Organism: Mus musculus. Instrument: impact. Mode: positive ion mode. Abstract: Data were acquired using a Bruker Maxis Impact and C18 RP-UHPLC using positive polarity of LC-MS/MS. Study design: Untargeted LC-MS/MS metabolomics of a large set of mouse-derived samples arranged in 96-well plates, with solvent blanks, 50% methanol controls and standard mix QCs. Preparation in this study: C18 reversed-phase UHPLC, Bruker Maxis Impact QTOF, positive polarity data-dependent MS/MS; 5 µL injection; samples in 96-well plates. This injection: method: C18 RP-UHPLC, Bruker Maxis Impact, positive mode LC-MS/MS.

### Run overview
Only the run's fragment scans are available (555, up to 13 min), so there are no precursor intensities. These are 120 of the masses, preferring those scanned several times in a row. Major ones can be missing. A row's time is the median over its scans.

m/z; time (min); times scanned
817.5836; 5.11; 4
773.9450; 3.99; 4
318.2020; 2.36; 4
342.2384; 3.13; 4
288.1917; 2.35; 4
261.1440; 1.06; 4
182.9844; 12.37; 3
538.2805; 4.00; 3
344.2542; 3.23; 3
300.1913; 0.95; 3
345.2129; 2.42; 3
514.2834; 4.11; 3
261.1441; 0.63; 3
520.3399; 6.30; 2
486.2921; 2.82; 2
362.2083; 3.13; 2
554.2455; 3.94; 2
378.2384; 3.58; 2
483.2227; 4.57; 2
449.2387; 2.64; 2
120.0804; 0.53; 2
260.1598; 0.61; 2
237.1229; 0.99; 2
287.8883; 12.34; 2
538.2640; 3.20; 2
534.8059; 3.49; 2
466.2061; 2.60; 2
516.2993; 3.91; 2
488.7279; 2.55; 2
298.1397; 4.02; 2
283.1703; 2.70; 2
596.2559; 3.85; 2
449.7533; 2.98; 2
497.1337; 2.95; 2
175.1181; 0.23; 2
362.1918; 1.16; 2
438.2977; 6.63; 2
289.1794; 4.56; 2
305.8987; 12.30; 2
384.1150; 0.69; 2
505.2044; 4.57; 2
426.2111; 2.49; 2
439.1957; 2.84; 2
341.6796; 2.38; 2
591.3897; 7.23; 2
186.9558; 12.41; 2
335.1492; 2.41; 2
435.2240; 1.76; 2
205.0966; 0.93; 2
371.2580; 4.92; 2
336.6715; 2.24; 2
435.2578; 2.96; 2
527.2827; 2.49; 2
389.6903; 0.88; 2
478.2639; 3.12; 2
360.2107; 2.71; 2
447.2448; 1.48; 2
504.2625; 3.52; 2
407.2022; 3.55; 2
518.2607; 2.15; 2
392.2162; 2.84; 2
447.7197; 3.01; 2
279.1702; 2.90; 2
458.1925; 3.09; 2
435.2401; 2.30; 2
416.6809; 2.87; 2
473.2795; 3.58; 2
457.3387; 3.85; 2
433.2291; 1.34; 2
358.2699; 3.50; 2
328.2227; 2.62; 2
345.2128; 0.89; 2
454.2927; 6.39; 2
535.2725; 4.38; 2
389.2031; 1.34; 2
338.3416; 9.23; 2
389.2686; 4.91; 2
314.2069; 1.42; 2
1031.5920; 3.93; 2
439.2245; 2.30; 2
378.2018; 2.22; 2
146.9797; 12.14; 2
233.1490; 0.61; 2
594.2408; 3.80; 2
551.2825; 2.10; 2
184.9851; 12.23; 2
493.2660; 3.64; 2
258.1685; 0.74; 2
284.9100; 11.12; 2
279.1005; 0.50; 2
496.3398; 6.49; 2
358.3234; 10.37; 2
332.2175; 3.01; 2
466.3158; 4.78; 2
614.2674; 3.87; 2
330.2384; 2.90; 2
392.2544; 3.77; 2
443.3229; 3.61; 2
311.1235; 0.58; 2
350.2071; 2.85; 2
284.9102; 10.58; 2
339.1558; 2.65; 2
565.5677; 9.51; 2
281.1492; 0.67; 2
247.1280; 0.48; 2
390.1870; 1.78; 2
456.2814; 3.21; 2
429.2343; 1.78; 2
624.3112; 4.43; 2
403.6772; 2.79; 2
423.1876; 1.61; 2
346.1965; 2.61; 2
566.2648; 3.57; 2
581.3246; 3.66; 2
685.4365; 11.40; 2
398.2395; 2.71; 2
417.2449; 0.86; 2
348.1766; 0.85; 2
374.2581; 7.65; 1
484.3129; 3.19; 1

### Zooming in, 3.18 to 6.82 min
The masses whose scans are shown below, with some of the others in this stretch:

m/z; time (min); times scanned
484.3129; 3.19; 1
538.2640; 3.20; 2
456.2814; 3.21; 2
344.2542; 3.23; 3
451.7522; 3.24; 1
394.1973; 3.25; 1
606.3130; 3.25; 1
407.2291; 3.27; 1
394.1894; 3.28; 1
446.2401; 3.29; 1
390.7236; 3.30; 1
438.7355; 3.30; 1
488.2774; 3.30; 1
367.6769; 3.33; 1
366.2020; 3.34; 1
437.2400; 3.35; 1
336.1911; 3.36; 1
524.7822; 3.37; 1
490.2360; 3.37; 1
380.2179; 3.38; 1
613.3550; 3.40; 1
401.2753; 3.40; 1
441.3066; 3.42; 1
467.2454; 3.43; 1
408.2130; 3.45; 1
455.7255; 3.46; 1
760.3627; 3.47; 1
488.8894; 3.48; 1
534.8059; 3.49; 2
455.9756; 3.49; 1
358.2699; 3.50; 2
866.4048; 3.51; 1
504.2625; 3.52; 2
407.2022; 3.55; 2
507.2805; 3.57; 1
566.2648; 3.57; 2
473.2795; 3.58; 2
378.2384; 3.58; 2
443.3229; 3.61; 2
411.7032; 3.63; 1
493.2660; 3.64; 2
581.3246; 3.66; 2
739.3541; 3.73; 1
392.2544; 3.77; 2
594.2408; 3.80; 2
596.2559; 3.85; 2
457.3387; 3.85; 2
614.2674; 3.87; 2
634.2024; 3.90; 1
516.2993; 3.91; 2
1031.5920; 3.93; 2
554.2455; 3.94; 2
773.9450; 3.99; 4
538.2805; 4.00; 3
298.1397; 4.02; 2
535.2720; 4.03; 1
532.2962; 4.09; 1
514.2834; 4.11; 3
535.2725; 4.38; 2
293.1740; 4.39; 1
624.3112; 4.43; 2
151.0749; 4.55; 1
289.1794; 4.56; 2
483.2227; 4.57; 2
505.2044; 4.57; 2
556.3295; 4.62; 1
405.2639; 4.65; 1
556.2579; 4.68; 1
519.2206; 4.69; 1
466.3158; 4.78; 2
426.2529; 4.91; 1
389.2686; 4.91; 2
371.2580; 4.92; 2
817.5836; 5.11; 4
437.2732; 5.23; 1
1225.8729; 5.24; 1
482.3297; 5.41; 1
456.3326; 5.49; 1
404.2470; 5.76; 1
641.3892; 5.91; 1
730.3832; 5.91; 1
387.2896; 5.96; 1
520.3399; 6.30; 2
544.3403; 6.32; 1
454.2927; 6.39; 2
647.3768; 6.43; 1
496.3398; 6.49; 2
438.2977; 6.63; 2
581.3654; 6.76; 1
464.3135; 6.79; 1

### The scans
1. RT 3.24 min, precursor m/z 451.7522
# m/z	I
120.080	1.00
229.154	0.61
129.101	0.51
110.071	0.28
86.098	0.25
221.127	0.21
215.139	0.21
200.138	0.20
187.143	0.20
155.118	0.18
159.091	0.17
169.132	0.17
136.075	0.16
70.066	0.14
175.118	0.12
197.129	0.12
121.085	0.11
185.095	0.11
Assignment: Low-mass fragments fit 159.091 C10H11N2+, 155.118 C8H15N2O+, 110.071 C5H8N3+. Often a marker: 159.091 (tryptophan immonium), 110.071 (histidine immonium); isomers are possible. Formula: undetermined. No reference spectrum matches.

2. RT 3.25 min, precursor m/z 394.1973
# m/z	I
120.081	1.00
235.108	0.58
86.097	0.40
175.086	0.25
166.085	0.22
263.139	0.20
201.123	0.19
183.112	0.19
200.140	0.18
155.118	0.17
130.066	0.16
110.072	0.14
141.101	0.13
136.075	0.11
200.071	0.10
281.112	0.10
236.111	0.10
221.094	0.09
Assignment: Likely formula C19H27N3O6 ([M+H]+, ion C19H28N3O6+). Confidence 0.99.
Peak assignments: m/z 281.112 C13H17N2O5+ | m/z 263.139 C14H19N2O3+ | m/z 201.123 C9H17N2O3+ | m/z 200.071 C12H10NO2+ | m/z 183.112 C9H15N2O2+ | m/z 175.086 C10H11N2O+ | m/z 155.118 C8H15N2O+ | m/z 141.101 C7H13N2O+ | m/z 136.075 C8H10NO+ | m/z 130.066 C9H8N+ | m/z 110.072 C5H8N3+ | m/z 86.097 C5H12N+
Ranked candidates for C19H27N3O6 [M+H]+: 7% Asp-Phe-Leu, CC(C)CC(NC(=O)C(Cc1ccccc1)NC(=O)C(N)CC(=O)O)C(=O)O | 5% Leu-Asp-Phe, CC(C)CC(N)C(=O)NC(CC(=O)O)C(=O)NC(Cc1ccccc1)C(=O)O | 5% Asp-Phe-Ile, CCC(C)C(NC(=O)C(Cc1ccccc1)NC(=O)C(N)CC(=O)O)C(=O)O | 83% other

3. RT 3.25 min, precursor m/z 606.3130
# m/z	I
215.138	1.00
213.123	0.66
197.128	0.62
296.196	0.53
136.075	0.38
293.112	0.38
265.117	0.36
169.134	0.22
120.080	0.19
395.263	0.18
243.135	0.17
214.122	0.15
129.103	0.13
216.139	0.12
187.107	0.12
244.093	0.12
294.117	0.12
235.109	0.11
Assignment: Tentative composition C29H44N5O9+. Confidence 0.58.
Peak assignments: m/z 296.196 C15H26N3O3+ | m/z 293.112 C14H17N2O5+ | m/z 265.117 C13H17N2O4+ | m/z 244.093 C9H14N3O5+ | m/z 243.135 C14H17N3O+• | m/z 235.109 C15H13N3+• | m/z 215.138 C10H19N2O3+ | m/z 214.122 C14H16NO+ | m/z 213.123 C10H17N2O3+ | m/z 197.128 C10H17N2O2+ | m/z 187.107 C8H15N2O3+ | m/z 169.134 C9H17N2O+ | m/z 136.075 C8H10NO+ | m/z 129.103 C6H13N2O+

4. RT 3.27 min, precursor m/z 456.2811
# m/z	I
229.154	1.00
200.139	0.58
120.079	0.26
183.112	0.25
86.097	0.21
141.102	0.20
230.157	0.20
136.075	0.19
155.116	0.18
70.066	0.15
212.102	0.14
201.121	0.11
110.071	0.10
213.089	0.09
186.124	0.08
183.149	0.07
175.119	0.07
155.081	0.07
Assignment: Likely formula C21H37N5O6 ([M+H]+, ion C21H38N5O6+). Confidence 0.89.
Peak assignments: m/z 229.154 C11H21N2O3+ | m/z 212.102 C9H14N3O3+ | m/z 200.139 C9H18N3O2+ | m/z 186.124 C8H16N3O2+ | m/z 183.149 C10H19N2O+ | m/z 183.112 C9H15N2O2+ | m/z 175.119 C6H15N4O2+ | m/z 155.081 C7H11N2O2+ | m/z 141.102 C7H13N2O+ | m/z 136.075 C8H10NO+ | m/z 110.071 C5H8N3+ | m/z 86.097 C5H12N+

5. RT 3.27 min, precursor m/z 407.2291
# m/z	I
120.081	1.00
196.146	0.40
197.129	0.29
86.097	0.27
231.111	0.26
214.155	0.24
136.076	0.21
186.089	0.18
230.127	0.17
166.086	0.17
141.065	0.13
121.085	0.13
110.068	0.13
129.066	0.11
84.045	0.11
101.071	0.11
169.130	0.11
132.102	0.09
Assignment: Tentatively Gln-Leu-Phe, CC(C)CC(NC(=O)C(N)CCC(N)=O)C(=O)NC(Cc1ccccc1)C(=O)O or a related isomer (C20H30N4O5, [M+H]+). Confidence 0.52. Likely class: Polypeptides.
Peak assignments: m/z 231.111 C13H15N2O2+ | m/z 214.155 C10H20N3O2+ | m/z 166.086 C9H12NO2+ | m/z 141.065 C6H9N2O2+ | m/z 136.076 C8H10NO+ | m/z 132.102 C6H14NO2+ | m/z 129.066 C5H9N2O2+ | m/z 101.071 C4H9N2O+ | m/z 84.045 C4H6NO+

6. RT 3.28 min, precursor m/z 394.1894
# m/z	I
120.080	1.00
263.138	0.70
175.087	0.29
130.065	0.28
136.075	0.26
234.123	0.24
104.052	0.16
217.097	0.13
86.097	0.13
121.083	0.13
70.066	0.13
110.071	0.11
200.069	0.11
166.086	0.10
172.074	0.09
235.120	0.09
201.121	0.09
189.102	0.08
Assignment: Low-mass fragments fit 136.075 C8H10NO+, 130.065 C9H8N+, 86.097 C5H12N+. Often a marker: 136.075 (tyrosine immonium), 130.065 (indole methylene); isomers are possible. Formula: undetermined. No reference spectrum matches.

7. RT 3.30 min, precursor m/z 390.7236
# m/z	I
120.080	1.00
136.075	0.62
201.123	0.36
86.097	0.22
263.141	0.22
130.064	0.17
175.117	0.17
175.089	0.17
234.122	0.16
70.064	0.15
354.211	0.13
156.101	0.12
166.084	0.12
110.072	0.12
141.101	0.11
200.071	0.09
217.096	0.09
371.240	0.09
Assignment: Low-mass fragments fit 136.075 C8H10NO+, 86.097 C5H12N+, 70.064 C4H8N+. Often a marker: 136.075 (tyrosine immonium), 86.097 (leucine or isoleucine immonium), 70.064 (proline immonium); isomers are possible. Formula: undetermined. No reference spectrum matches.

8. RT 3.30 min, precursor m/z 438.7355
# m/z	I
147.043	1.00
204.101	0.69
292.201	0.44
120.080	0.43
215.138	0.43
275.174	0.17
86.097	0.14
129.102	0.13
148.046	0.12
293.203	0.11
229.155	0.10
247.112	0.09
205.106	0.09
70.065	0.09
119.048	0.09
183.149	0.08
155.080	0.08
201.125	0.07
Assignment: Low-mass fragments fit 129.102 C6H13N2O+, 86.097 C5H12N+, 70.065 C4H8N+. Formula: undetermined. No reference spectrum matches.

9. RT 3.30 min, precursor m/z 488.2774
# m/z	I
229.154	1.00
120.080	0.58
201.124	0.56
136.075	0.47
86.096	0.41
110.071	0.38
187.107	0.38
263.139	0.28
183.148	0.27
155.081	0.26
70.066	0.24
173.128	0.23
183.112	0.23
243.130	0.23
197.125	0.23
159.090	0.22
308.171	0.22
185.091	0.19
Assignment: Low-mass fragments fit 155.081 C7H11N2O2+, 86.096 C5H12N+. Often a marker: 86.096 (leucine or isoleucine immonium); isomers are possible. Formula: undetermined. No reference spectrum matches.

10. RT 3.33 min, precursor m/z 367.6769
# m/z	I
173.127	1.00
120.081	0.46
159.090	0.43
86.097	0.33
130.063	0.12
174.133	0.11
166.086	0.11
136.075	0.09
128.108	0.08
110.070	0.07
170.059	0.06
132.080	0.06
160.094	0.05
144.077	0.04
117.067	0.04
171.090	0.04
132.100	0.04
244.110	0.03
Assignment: Low-mass fragments fit 166.086 C9H12NO2+, 132.080 C9H10N+. Formula: undetermined. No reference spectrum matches.

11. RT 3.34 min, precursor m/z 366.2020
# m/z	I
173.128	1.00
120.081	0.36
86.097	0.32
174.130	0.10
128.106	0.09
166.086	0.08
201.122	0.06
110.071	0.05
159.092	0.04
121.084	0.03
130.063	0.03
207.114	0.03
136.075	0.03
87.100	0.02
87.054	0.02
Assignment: Tentatively Ser-Leu-Phe, CC(C)CC(NC(=O)C(N)CO)C(=O)NC(Cc1ccccc1)C(=O)O or a related isomer (C18H27N3O5, [M+H]+). Confidence 0.53. Likely class: Polypeptides.
Peak assignments: m/z 201.122 C9H17N2O3+ | m/z 173.128 C8H17N2O2+ | m/z 166.086 C9H12NO2+ | m/z 159.092 C10H11N2+ | m/z 128.106 C7H14NO+ | m/z 110.071 C5H8N3+ | m/z 86.097 C5H12N+
Ranked candidates for C18H27N3O5 [M+H]+: 26% Ser-Leu-Phe, CC(C)CC(NC(=O)C(N)CO)C(=O)NC(Cc1ccccc1)C(=O)O | 7% Ser-Ile-Phe, CCC(C)C(NC(=O)C(N)CO)C(=O)NC(Cc1ccccc1)C(=O)O | 67% other

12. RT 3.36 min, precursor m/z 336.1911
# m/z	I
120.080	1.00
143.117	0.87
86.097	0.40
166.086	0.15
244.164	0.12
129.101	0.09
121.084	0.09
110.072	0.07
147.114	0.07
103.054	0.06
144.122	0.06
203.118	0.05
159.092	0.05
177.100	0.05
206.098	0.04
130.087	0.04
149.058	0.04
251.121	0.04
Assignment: Tentatively Gly-Leu-Phe, CC(C)CC(NC(=O)CN)C(=O)NC(Cc1ccccc1)C(=O)O or a related isomer (C17H25N3O4, [M+H]+). Confidence 0.51.
Peak assignments: m/z 203.118 C12H15N2O+ | m/z 166.086 C9H12NO2+ | m/z 143.117 C7H15N2O+ | m/z 130.087 C6H12NO2+ | m/z 129.101 C6H13N2O+ | m/z 110.072 C5H8N3+ | m/z 103.054 C8H7+ | m/z 86.097 C5H12N+
Ranked candidates for C17H25N3O4 [M+H]+: 29% Gly-Leu-Phe, CC(C)CC(NC(=O)CN)C(=O)NC(Cc1ccccc1)C(=O)O | 5% Gly-Phe-Leu, CC(C)CC(NC(=O)C(Cc1ccccc1)NC(=O)CN)C(=O)O | 5% Gly-Phe-Ile, CCC(C)C(NC(=O)C(Cc1ccccc1)NC(=O)CN)C(=O)O | 5% Gly-Ile-Phe, CCC(C)C(NC(=O)CN)C(=O)NC(Cc1ccccc1)C(=O)O | 56% other

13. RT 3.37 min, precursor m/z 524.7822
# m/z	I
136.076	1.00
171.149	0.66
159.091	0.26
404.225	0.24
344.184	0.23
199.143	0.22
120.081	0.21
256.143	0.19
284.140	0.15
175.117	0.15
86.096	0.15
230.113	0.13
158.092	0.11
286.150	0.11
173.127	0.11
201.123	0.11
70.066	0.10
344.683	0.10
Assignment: Low-mass fragments fit 171.149 C9H19N2O+, 159.091 C10H11N2+, 158.092 C6H12N3O2+, 136.076 C8H10NO+, 86.096 C5H12N+, 70.066 C4H8N+. Often a marker: 159.091 (tryptophan immonium), 136.076 (tyrosine immonium); isomers are possible. Formula: undetermined. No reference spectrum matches.

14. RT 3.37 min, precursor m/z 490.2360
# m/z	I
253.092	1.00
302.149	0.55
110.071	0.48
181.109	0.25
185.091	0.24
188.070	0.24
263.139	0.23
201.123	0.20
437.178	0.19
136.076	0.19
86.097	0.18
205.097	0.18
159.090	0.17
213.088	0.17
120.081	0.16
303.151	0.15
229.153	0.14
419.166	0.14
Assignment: Low-mass fragments fit 110.071 C5H8N3+, 86.097 C5H12N+. Often a marker: 110.071 (histidine immonium), 86.097 (leucine or isoleucine immonium); isomers are possible. Formula: undetermined. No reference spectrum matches.

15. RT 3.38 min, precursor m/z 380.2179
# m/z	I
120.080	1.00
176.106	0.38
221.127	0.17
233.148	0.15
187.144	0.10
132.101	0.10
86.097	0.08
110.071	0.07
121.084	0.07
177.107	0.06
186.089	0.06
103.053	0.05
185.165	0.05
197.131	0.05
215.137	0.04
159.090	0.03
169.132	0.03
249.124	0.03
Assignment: Tentatively Phe-Leu-Thr, CC(C)CC(NC(=O)C(N)Cc1ccccc1)C(=O)NC(C(=O)O)C(C)O or a related isomer (C19H29N3O5, [M+H]+). Confidence 0.52.
Peak assignments: m/z 221.127 C12H17N2O2+ | m/z 187.144 C9H19N2O2+ | m/z 185.165 C10H21N2O+ | m/z 176.106 C11H14NO+ | m/z 132.101 C6H14NO2+ | m/z 110.071 C5H8N3+ | m/z 103.053 C8H7+ | m/z 86.097 C5H12N+

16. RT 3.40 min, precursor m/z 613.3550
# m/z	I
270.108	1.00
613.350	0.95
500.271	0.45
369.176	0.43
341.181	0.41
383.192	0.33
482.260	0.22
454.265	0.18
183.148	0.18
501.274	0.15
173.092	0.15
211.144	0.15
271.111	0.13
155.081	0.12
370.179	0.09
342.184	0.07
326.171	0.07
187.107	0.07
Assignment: Formula: undetermined. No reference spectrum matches.

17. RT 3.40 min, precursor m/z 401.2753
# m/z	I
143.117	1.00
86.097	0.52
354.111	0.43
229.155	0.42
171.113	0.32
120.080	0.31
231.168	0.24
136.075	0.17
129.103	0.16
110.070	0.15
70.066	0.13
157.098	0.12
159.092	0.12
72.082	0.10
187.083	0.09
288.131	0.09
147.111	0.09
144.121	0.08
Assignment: Likely formula C19H36N4O5 ([M+H]+, ion C19H37N4O5+). A better scan would help confirm this. Confidence 0.92.
Peak assignments: m/z 229.155 C11H21N2O3+ | m/z 171.113 C8H15N2O2+ | m/z 159.092 C10H11N2+ | m/z 143.117 C7H15N2O+ | m/z 136.075 C8H10NO+ | m/z 86.097 C5H12N+

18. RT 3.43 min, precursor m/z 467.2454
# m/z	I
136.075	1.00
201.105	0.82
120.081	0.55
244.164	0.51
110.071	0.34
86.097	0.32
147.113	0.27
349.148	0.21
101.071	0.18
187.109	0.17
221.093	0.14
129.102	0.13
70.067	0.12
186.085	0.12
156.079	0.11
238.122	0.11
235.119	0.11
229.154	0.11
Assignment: Low-mass fragments fit 147.113 C6H15N2O2+, 129.102 C6H13N2O+, 110.071 C5H8N3+, 101.071 C4H9N2O+. Often a marker: 110.071 (histidine immonium); isomers are possible. Formula: undetermined. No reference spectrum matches.

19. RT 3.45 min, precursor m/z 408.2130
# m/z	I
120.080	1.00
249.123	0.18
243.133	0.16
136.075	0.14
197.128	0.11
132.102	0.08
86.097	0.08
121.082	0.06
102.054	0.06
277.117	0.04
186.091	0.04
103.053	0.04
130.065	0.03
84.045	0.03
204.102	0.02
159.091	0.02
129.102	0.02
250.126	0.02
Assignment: Likely formula C20H29N3O6 ([M+H]+, ion C20H30N3O6+). Confidence 0.94. Likely class: Polypeptides.
Peak assignments: m/z 277.117 C14H17N2O4+ | m/z 249.123 C13H17N2O3+ | m/z 243.133 C11H19N2O4+ | m/z 197.128 C10H17N2O2+ | m/z 136.075 C8H10NO+ | m/z 132.102 C6H14NO2+ | m/z 102.054 C4H8NO2+ | m/z 86.097 C5H12N+
Ranked candidates for C20H29N3O6 [M+H]+: 10% Glu-Phe-Ile, CCC(C)C(NC(=O)C(Cc1ccccc1)NC(=O)C(N)CCC(=O)O)C(=O)O | 7% Glu-Ile-Phe, CCC(C)C(NC(=O)C(N)CCC(=O)O)C(=O)NC(Cc1ccccc1)C(=O)O | 83% other

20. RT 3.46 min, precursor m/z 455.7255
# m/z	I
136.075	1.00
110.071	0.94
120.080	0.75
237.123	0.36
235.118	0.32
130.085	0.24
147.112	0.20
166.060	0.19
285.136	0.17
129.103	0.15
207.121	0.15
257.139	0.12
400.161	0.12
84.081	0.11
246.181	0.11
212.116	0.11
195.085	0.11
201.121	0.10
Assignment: Low-mass fragments fit 147.112 C6H15N2O2+, 129.103 C6H13N2O+, 110.071 C5H8N3+, 84.081 C5H10N+. Often a marker: 110.071 (histidine immonium); isomers are possible. Formula: undetermined. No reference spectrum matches.

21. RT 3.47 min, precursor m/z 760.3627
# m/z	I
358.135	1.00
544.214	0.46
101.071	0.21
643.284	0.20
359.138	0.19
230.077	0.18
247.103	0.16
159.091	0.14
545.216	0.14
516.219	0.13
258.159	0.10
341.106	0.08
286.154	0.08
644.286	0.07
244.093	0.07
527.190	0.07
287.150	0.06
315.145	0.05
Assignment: Likely formula C34H49N9O11 ([M+H]+, ion C34H50N9O11+). Confidence 0.88. Likely class: Polypeptides.
Peak assignments: m/z 315.145 C16H19N4O3+ | m/z 287.150 C15H19N4O2+ | m/z 286.154 C16H20N3O2+ | m/z 258.159 C15H20N3O+ | m/z 247.103 C8H15N4O5+ | m/z 230.077 C8H12N3O5+ | m/z 159.091 C10H11N2+ | m/z 101.071 C4H9N2O+
Ranked candidates for C34H49N9O11 [M+H]+: 20% CC(C)C(NC(=O)C(NC(=O)C(Cc1c[nH]c2ccccc12)NC(=O)C(CCC(N)=O)NC(=O)C(CC(=O)O)NC(=O)C(N)CC(N)=O)C(C)C)C(=O)O (in silico) | 80% other

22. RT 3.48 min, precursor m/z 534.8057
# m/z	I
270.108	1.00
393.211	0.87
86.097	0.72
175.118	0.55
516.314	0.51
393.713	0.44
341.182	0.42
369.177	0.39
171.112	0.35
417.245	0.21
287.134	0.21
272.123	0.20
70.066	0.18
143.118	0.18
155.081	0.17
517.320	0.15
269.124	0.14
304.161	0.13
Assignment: Low-mass fragments fit 143.118 C7H15N2O+, 86.097 C5H12N+. Often a marker: 86.097 (leucine or isoleucine immonium); isomers are possible. Formula: undetermined. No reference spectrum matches.

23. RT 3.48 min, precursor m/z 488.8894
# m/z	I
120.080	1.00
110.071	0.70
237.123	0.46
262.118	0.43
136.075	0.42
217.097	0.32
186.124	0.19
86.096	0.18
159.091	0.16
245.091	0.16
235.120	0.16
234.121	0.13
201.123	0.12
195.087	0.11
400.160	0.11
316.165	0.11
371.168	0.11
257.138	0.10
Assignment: Low-mass fragments fit 159.091 C10H11N2+, 110.071 C5H8N3+, 86.096 C5H12N+. Often a marker: 159.091 (tryptophan immonium), 110.071 (histidine immonium), 86.096 (leucine or isoleucine immonium); isomers are possible. Formula: undetermined. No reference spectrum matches.

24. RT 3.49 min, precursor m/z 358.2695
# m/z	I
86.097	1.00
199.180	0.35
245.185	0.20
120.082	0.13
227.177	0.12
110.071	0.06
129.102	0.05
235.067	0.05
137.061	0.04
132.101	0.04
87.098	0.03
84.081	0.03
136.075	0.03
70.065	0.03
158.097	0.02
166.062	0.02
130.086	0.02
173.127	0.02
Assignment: Likely formula C18H35N3O4 ([M+H]+, ion C18H36N3O4+). Confidence 0.96.
Peak assignments: m/z 245.185 C12H25N2O3+ | m/z 199.180 C11H23N2O+ | m/z 129.102 C6H13N2O+ | m/z 110.071 C5H8N3+ | m/z 86.097 C5H12N+
Ranked candidates for C18H35N3O4 [M+H]+: 15% Leu-leu-leu, CC(C)CC(N)C(=O)NC(CC(C)C)C(=O)NC(CC(C)C)C(=O)O | 4% Ile-Ile-Ile, CCC(C)C(N)C(=O)NC(C(=O)NC(C(=O)O)C(C)CC)C(C)CC | 81% other

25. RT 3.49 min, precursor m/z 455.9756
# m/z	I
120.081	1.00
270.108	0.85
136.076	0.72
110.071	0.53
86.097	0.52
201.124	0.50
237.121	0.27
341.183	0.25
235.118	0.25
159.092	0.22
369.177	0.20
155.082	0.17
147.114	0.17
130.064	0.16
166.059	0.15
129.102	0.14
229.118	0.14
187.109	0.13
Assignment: Low-mass fragments fit 136.076 C8H10NO+, 130.064 C9H8N+, 86.097 C5H12N+. Often a marker: 136.076 (tyrosine immonium), 130.064 (indole methylene), 86.097 (leucine or isoleucine immonium); isomers are possible. Formula: undetermined. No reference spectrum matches.

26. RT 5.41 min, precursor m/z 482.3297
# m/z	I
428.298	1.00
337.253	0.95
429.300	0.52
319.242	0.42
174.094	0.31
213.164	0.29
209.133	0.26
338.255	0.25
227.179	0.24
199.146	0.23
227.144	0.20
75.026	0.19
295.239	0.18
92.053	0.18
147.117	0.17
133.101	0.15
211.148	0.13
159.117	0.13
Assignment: Tentatively CSCCNC(=O)CCC(C)C1CCC2C3C(O)CC4CC(O)CCC4(C)C3CC(O)C12C (C27H47NO4S, [M+H]+). Confidence 0.52. Likely class: Steroids and steroid derivatives.
Peak assignments: m/z 429.300 C24H45O4S+ loss of C3H3N | m/z 428.298 C27H42NOS+ loss of 3 H2O | m/z 337.253 C24H33O+ | m/z 319.242 C24H31+ | m/z 227.179 C17H23+ | m/z 213.164 C16H21+ | m/z 211.148 C16H19+ | m/z 209.133 C16H17+ | m/z 174.094 C8H16NOS+ | m/z 159.117 C12H15+ | m/z 147.117 C11H15+ | m/z 133.101 C10H13+ | m/z 92.053 C3H10NS+ | m/z 75.026 C3H7S+
Ranked candidates for C27H47NO4S [M+H]+: 52% CSCCNC(=O)CCC(C)C1CCC2C3C(O)CC4CC(O)CCC4(C)C3CC(O)C12C | 9% CSCCNC(=O)CCC(C)C1CCC2C3C(O)C(O)C4CC(O)CCC4(C)C3CCC12C | 39% other

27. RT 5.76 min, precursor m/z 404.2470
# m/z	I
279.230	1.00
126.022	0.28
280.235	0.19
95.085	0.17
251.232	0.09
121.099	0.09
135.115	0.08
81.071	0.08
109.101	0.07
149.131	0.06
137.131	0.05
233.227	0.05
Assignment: Low-mass fragments fit 109.101 C8H13+, 95.085 C7H11+. Formula: undetermined. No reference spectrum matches.

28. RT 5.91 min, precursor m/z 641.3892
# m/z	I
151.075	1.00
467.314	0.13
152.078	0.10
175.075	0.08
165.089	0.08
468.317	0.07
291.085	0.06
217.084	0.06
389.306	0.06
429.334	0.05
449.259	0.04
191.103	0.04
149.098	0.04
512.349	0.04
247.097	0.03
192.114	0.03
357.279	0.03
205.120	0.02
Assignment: Tentative composition C34H57O11+. Another ion of the same compound would help confirm this. Confidence 0.82.
Peak assignments: m/z 429.334 C28H45O3+ | m/z 291.085 C15H15O6+ | m/z 175.075 C11H11O2+ | m/z 151.075 C9H11O2+

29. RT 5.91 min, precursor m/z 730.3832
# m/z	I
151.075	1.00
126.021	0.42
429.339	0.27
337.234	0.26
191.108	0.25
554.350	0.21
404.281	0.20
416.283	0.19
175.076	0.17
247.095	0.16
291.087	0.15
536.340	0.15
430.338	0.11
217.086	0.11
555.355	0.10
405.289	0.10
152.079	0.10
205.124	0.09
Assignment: Tentative composition C36H60NO12S+. A better scan would help confirm this. Confidence 0.70.
Peak assignments: m/z 554.350 C30H52NO6S+ | m/z 429.339 C25H49O3S+ | m/z 416.283 C22H42NO4S+ | m/z 404.281 C21H42NO4S+ | m/z 291.087 C15H15O6+ | m/z 247.095 C14H15O4+ | m/z 217.086 C13H13O3+ | m/z 151.075 C9H11O2+ | m/z 126.021 C2H8NO3S+
Ranked candidates for C36H59NO12S [M+H]+: 10% Cc1c(OC2OC(C(=O)O)C(O)C(O)C2O)cc2c(c1C)OC(C)(CCCC(C)CCCC(C)CCCC(C)C(=O)NCCS(=O)(=O)O)CC2 (in silico) | 90% other

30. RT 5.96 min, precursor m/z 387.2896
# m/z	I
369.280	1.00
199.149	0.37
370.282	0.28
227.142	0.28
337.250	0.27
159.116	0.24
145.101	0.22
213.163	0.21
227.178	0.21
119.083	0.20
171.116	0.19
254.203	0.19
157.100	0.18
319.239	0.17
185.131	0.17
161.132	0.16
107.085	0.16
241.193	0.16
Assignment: Composition C25H39O3+; not identified further. Confidence 1.00. Likely class: Steroids and steroid derivatives.
Peak assignments: m/z 337.250 C24H33O+ | m/z 254.203 C19H26+• | m/z 241.193 C18H25+ | m/z 227.178 C17H23+ | m/z 227.142 C16H19O+ | m/z 213.163 C16H21+ | m/z 171.116 C13H15+ | m/z 161.132 C12H17+ | m/z 159.116 C12H15+ | m/z 157.100 C12H13+ | m/z 145.101 C11H13+ | m/z 107.085 C8H11+

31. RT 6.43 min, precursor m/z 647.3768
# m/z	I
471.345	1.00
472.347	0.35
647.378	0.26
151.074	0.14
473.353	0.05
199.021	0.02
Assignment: Likely formula C34H56O10 ([M+Na]+, ion C34H56NaO10+). Confidence 0.87.
Peak assignments: m/z 647.378 C34H56NaO10+ precursor | m/z 151.074 C9H11O2+

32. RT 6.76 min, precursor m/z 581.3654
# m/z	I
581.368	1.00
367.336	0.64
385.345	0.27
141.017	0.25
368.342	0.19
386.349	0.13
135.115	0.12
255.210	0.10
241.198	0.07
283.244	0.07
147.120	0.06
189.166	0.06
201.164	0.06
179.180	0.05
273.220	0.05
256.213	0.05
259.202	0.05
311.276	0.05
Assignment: Formula: undetermined. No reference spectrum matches.

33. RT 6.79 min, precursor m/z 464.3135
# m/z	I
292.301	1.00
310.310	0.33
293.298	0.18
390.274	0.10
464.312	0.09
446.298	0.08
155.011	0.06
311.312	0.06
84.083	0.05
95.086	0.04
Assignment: Composition C23H47NO6P+; not identified further. A better scan would help confirm this.

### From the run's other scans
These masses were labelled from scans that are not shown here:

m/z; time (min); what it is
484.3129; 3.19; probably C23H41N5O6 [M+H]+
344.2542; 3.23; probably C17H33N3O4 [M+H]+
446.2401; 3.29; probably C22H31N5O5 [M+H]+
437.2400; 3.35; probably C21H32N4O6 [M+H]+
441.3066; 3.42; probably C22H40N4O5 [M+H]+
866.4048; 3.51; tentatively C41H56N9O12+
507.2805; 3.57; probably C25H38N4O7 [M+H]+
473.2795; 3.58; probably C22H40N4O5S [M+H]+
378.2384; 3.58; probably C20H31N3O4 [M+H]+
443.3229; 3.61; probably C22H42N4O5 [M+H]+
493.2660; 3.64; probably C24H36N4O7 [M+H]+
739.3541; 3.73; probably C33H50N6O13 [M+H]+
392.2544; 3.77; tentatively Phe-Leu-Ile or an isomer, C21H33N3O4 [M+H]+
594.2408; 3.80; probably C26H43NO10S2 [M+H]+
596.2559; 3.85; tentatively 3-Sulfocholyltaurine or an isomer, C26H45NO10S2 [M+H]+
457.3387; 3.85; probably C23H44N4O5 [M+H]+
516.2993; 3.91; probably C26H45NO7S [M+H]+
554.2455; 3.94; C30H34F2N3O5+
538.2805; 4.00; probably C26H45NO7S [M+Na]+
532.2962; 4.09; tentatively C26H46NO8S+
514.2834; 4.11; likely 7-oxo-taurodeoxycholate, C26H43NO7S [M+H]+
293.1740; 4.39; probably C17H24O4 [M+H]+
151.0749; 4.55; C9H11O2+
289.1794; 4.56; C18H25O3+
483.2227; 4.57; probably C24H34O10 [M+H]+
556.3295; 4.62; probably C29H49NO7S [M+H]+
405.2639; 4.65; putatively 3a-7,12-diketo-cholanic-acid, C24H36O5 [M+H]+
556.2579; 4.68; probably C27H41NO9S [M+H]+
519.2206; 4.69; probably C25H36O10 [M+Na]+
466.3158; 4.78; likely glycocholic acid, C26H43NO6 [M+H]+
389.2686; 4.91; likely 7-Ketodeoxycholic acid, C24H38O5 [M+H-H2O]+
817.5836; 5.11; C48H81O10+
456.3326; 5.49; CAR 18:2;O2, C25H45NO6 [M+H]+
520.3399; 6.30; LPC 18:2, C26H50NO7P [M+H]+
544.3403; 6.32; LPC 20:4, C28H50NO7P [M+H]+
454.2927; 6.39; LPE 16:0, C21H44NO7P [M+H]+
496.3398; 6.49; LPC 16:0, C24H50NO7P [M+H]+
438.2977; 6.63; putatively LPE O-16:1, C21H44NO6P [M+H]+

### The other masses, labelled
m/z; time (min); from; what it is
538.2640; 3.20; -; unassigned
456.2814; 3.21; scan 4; probably C21H37N5O6 [M+H]+
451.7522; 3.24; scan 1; unassigned
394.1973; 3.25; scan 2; probably C19H27N3O6 [M+H]+
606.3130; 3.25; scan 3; tentatively C29H44N5O9+
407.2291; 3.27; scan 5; tentatively Gln-Leu-Phe or an isomer, C20H30N4O5 [M+H]+
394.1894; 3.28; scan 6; unassigned
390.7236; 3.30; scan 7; unassigned
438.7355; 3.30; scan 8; unassigned
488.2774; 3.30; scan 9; unassigned
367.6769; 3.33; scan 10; unassigned
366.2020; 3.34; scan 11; tentatively Ser-Leu-Phe or an isomer, C18H27N3O5 [M+H]+
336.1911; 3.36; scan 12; tentatively Gly-Leu-Phe or an isomer, C17H25N3O4 [M+H]+
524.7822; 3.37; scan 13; unassigned
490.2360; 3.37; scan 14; unassigned
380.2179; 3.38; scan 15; tentatively Phe-Leu-Thr or an isomer, C19H29N3O5 [M+H]+
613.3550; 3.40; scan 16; unassigned
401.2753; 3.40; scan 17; probably C19H36N4O5 [M+H]+
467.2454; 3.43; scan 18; unassigned
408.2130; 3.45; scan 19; probably C20H29N3O6 [M+H]+
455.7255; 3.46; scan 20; unassigned
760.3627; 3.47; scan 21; probably C34H49N9O11 [M+H]+
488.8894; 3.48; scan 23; unassigned
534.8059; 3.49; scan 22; unassigned
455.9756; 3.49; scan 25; unassigned
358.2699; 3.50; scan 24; probably C18H35N3O4 [M+H]+
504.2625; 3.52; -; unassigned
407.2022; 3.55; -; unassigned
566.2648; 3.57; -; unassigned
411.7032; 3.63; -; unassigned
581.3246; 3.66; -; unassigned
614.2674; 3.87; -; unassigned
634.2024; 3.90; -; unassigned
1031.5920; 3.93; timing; probably [2M+H]+ of the molecule that gives 516.2993 (C26H45NO7S)
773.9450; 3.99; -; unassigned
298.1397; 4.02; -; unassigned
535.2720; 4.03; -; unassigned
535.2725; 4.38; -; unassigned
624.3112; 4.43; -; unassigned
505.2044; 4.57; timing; probably [M+Na]+ of the molecule that gives 483.2227 (C24H34O10)
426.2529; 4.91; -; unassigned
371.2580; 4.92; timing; probably [M+H-2H2O]+ of the molecule that gives 389.2686 (likely 7-Ketodeoxycholic acid)
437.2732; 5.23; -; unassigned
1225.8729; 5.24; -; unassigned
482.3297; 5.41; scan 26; tentatively CSCCNC(=O)CCC(C)C1CCC2C3C(O)CC4CC(O)CCC4(C)C3CC(O)C12C, C27H47NO4S [M+H]+
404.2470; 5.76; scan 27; unassigned
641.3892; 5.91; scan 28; tentatively C34H57O11+
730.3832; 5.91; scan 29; tentatively C36H60NO12S+
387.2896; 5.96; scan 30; C25H39O3+
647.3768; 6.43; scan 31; probably C34H56O10 [M+Na]+
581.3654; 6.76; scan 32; unassigned
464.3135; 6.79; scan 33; probably C23H47NO6P+

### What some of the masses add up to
- At 3.91 min, 2 masses probably come from one molecule, C26H45NO7S: 516.2993 [M+H]+ and 1031.5920 [2M+H]+.
- At 4.57 min, 2 masses probably come from one molecule, C24H34O10: 483.2227 [M+H]+ and 505.2044 [M+Na]+.
- At 4.91 min, 2 masses probably come from one molecule, likely 7-Ketodeoxycholic acid (C24H38O5): 389.2686 [M+H-H2O]+ and 371.2580 [M+H-2H2O]+.